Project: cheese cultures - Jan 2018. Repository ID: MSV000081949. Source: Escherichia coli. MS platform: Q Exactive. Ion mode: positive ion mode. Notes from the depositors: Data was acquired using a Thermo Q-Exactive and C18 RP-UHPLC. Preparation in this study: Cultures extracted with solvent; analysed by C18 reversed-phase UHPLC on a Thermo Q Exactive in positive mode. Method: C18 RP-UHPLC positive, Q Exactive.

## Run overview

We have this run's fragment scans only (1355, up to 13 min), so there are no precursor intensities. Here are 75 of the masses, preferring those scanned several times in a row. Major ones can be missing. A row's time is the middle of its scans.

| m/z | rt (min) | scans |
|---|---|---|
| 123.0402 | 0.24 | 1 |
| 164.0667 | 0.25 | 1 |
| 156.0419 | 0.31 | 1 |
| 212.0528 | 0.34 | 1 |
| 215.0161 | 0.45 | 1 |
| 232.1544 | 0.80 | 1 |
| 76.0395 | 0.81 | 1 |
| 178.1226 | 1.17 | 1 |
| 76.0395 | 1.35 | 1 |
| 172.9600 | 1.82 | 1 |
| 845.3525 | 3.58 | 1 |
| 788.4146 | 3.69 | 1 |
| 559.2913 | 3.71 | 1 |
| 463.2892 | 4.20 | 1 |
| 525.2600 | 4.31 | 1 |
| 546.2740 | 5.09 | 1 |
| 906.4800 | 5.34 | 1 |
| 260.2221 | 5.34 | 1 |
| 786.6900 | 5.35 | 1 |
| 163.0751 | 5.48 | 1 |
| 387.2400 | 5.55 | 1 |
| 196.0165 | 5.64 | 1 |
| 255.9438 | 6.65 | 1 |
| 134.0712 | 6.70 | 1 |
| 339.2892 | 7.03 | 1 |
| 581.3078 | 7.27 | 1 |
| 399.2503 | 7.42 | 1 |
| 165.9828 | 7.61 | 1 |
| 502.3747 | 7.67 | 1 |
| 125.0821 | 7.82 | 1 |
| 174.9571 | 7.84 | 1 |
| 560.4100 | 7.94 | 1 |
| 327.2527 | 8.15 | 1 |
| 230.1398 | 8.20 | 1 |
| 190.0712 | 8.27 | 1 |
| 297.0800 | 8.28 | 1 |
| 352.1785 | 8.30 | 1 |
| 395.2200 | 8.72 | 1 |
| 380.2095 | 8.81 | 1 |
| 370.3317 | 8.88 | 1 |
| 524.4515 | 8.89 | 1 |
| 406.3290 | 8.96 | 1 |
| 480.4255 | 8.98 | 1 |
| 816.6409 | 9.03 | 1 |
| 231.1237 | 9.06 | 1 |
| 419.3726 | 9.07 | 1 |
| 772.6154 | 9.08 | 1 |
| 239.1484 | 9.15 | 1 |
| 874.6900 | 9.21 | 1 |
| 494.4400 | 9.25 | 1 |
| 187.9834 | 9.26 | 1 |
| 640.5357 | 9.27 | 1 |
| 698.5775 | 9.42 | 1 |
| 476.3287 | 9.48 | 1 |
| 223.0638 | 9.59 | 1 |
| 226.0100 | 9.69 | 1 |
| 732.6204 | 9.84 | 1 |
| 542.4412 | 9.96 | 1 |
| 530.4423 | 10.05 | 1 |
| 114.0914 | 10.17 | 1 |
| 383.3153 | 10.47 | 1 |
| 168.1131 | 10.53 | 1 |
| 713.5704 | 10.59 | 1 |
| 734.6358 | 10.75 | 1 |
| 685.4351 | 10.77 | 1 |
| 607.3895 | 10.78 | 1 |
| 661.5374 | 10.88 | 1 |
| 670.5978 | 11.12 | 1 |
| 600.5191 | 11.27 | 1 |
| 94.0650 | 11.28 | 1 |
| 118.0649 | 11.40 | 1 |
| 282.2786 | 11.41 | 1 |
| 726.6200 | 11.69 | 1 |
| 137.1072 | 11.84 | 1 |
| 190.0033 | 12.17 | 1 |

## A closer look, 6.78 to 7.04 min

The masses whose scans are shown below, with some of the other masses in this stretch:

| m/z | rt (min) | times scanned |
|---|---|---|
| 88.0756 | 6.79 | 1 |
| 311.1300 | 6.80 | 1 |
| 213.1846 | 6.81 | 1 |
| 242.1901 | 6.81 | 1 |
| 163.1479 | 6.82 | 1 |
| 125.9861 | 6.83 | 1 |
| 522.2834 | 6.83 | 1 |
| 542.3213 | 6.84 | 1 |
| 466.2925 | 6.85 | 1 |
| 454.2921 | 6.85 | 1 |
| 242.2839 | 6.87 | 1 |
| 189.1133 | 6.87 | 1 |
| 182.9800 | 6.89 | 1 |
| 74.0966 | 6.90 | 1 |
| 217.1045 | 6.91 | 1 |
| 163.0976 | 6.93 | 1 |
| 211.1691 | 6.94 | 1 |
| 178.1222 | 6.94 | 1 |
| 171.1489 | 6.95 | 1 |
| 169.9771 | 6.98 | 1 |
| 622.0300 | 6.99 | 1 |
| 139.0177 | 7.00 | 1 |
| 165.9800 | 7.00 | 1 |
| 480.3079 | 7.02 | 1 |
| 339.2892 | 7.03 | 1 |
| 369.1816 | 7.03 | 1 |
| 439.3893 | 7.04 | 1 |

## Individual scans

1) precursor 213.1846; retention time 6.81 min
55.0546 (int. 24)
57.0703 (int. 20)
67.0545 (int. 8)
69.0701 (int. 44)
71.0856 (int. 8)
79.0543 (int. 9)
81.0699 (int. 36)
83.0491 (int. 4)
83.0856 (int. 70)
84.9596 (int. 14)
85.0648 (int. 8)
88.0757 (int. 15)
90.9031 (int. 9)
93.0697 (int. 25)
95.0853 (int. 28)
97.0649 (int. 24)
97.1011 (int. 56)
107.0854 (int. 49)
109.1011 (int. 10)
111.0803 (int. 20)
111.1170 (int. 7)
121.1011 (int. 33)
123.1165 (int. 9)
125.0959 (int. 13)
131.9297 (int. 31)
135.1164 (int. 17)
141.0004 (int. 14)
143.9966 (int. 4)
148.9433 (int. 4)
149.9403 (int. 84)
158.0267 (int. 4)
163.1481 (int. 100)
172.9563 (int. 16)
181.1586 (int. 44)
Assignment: Composition C13H25O2+; not identified further. Estimated probability 1.00.
Peak assignments:
m/z 55.0546 C4H7+ loss of C9H18O2
m/z 57.0703 C4H9+ loss of C9H16O2
m/z 67.0545 C5H7+ loss of C8H18O2
m/z 69.0701 C5H9+ loss of C8H16O2
m/z 71.0856 C5H11+ loss of C8H14O2
m/z 79.0543 C6H7+
m/z 81.0699 C6H9+ loss of C7H16O2
m/z 83.0491 C5H7O+ loss of C8H18O
m/z 83.0856 C6H11+ loss of C7H14O2
m/z 85.0648 C5H9O+ loss of C8H16O
m/z 93.0697 C7H9+
m/z 95.0853 C7H11+ loss of C6H14O2
m/z 97.0649 C6H9O+ loss of C7H16O
m/z 97.1011 C7H13+ loss of C6H12O2
m/z 107.0854 C8H11+
m/z 109.1011 C8H13+ loss of C5H12O2
m/z 111.0803 C7H11O+ loss of C6H14O
m/z 111.1170 C8H15+ loss of C5H10O2
m/z 123.1165 C9H15+ loss of C4H10O2
m/z 125.0959 C8H13O+ loss of C5H12O
m/z 135.1164 C10H15+
m/z 163.1481 C12H19+
m/z 181.1586 C12H21O+ loss of CH4O
Ranked candidates for C13H26O3 [M+H-H2O]+:
methyl 5-hydroxydodecanoate, CCCCCCCC(O)CCCC(=O)OC 7%
methyl 10-hydroxydodecanoate, CCC(O)CCCCCCCCC(=O)OC 5%
methyl 4-hydroxydodecanoate, CCCCCCCCC(O)CCC(=O)OC 3%
not listed 85%

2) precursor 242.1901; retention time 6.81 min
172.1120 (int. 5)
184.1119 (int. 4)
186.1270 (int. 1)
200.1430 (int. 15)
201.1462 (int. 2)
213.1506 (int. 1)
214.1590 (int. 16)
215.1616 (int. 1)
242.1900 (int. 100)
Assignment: Composition C17H24N+; not identified further. Estimated probability 0.99.
Peak assignments:
m/z 172.1120 C12H14N+ loss of C5H10
m/z 184.1119 C13H14N+ loss of C4H10
m/z 186.1270 C13H16N+ loss of C4H8
m/z 200.1430 C14H18N+ loss of C3H6
m/z 214.1590 C15H20N+ loss of C2H4
m/z 242.1900 C17H24N+ precursor

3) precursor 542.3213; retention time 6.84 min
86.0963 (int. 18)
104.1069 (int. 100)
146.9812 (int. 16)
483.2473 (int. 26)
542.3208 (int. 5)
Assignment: C26H50NNaO7P+; most likely C26H50NO7P as [M+Na]+. No structure assigned. Estimated probability 0.99. Likely class: Glycerophospholipids.
Peak assignments:
m/z 86.0963 C5H12N+
m/z 104.1069 C5H14NO+
m/z 146.9812 C2H5NaO4P+
m/z 483.2473 C23H41NaO7P+ loss of C3H9N
m/z 542.3208 C26H50NNaO7P+ precursor

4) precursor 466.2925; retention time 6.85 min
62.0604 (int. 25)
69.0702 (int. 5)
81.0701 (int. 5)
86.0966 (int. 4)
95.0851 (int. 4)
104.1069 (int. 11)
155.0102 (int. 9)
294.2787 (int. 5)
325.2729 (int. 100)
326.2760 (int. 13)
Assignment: Level 3: LPE 17:1 | C22H44NO7P | [M+H]+. Double-bond position and branching are not determined.
Peak assignments:
m/z 62.0604 C2H8NO+
m/z 69.0702 C5H9+
m/z 81.0701 C6H9+
m/z 95.0851 C7H11+
m/z 155.0102 C3H8O5P+
m/z 294.2787 C19H36NO+ loss of C3H9O6P
m/z 325.2729 C20H37O3+ loss of C2H8NO4P

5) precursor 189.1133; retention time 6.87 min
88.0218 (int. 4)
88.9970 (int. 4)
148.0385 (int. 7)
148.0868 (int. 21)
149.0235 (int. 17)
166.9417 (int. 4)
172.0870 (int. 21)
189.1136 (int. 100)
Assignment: Composition C10H13N4+; not identified further. This scan alone may not settle the call. Estimated probability 0.98.
Peak assignments:
m/z 148.0868 C8H10N3+ loss of C2H3N
m/z 172.0870 C10H10N3+ loss of NH3
m/z 189.1136 C10H13N4+ precursor

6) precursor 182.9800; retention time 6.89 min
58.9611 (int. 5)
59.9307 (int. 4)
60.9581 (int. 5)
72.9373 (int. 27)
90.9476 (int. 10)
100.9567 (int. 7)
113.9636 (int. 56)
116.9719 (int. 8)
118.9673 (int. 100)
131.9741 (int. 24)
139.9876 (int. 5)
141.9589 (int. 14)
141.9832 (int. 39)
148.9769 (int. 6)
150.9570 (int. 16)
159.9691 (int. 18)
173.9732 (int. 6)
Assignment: Likely inorganic or metal-containing ion. Estimated probability 0.80.

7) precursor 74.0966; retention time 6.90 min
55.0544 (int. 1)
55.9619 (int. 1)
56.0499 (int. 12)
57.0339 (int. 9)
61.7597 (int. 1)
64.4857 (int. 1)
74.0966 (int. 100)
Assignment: Ion formula probably C4H12N+.

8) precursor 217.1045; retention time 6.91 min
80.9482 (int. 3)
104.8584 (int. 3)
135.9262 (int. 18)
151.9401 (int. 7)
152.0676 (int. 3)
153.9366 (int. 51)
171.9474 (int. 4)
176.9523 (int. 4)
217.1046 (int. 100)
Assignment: Likely inorganic or metal-containing ion. Estimated probability 0.80.

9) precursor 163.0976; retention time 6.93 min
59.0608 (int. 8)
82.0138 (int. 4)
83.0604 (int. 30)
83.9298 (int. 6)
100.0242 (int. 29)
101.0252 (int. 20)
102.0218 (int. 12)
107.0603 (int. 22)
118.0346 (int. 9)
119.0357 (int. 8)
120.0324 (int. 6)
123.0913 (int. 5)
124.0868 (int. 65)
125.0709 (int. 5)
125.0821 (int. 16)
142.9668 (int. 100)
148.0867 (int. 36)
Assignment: Ion formula probably C8H11N4+. This spectrum alone may not be enough to confirm it.

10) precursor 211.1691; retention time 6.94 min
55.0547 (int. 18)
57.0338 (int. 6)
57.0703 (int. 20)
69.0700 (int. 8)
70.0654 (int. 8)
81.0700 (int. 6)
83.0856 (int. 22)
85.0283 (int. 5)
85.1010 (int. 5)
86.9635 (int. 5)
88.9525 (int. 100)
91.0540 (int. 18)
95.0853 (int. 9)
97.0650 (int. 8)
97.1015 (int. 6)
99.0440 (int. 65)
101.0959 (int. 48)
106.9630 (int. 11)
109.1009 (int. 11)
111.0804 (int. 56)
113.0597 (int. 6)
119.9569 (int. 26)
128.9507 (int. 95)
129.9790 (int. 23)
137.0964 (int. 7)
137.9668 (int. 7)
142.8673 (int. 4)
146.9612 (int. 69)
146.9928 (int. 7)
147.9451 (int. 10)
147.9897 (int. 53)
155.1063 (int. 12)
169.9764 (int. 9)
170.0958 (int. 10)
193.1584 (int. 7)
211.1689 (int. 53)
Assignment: Ion formula probably C13H23O2+. Much of the strong signal is not assigned to this ion.

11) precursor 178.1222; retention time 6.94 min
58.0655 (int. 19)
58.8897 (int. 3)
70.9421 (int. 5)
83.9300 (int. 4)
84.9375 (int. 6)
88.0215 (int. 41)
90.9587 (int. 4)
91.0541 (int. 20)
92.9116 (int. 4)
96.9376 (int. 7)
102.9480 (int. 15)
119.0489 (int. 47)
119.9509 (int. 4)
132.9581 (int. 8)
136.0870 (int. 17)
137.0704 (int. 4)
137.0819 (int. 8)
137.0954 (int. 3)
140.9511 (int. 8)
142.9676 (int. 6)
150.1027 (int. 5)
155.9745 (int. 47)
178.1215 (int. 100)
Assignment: Ion formula probably C11H16NO+. This spectrum alone may not be enough to confirm it.

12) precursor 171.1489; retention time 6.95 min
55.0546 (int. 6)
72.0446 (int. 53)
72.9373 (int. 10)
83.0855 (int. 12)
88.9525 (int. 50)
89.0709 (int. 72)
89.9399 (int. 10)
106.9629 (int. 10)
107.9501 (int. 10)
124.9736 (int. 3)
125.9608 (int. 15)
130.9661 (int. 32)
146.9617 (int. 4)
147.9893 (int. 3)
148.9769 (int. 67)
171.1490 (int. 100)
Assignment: Composition C9H19N2O+; not identified further.

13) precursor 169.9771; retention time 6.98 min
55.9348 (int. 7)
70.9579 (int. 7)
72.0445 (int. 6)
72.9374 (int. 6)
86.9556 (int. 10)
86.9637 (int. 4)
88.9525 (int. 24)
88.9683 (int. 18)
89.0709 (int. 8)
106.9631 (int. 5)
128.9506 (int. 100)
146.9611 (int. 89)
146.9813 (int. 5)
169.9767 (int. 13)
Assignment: Likely inorganic or metal-containing ion. Estimated probability 0.80.

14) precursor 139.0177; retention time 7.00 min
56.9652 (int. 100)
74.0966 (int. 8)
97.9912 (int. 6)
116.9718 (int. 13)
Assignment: Likely inorganic or metal-containing ion. Estimated probability 0.80.

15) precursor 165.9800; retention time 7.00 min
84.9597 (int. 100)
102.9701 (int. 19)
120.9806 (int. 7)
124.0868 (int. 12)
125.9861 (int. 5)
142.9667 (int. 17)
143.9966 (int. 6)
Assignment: Likely inorganic or metal-containing ion. Estimated probability 0.80.

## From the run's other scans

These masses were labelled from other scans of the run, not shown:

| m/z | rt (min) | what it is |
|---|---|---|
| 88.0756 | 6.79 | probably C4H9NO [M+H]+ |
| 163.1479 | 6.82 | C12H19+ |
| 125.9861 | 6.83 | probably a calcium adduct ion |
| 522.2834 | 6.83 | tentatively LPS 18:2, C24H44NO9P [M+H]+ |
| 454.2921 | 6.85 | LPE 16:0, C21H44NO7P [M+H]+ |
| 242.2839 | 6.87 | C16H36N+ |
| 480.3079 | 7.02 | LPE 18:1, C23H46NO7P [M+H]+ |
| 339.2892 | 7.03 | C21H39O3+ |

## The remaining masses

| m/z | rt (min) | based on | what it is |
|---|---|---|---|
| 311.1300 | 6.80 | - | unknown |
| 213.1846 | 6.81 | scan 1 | C13H25O2+ |
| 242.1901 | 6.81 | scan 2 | C17H24N+ |
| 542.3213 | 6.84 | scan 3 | probably C26H50NO7P [M+Na]+ |
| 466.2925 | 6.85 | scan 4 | LPE 17:1, C22H44NO7P [M+H]+ |
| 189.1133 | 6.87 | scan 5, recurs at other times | probably C10H13N4+ (perhaps background, or a peak's tail) |
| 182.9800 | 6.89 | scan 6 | probably an inorganic or metal-containing ion |
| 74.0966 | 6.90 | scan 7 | tentatively C4H12N+ |
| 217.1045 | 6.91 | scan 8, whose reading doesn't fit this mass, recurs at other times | unknown (perhaps background, or a peak's tail) |
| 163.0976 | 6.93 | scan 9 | tentatively C8H11N4+ |
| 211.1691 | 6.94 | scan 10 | tentatively C13H23O2+ (the spectrum may be mixed) |
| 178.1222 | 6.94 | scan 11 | tentatively C11H16NO+ |
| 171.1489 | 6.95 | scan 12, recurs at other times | probably C9H19N2O+ (perhaps background, or a peak's tail) |
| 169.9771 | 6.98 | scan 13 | probably an inorganic or metal-containing ion |
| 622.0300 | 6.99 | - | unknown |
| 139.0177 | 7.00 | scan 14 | probably an inorganic or metal-containing ion |
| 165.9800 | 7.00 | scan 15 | probably an inorganic or metal-containing ion |
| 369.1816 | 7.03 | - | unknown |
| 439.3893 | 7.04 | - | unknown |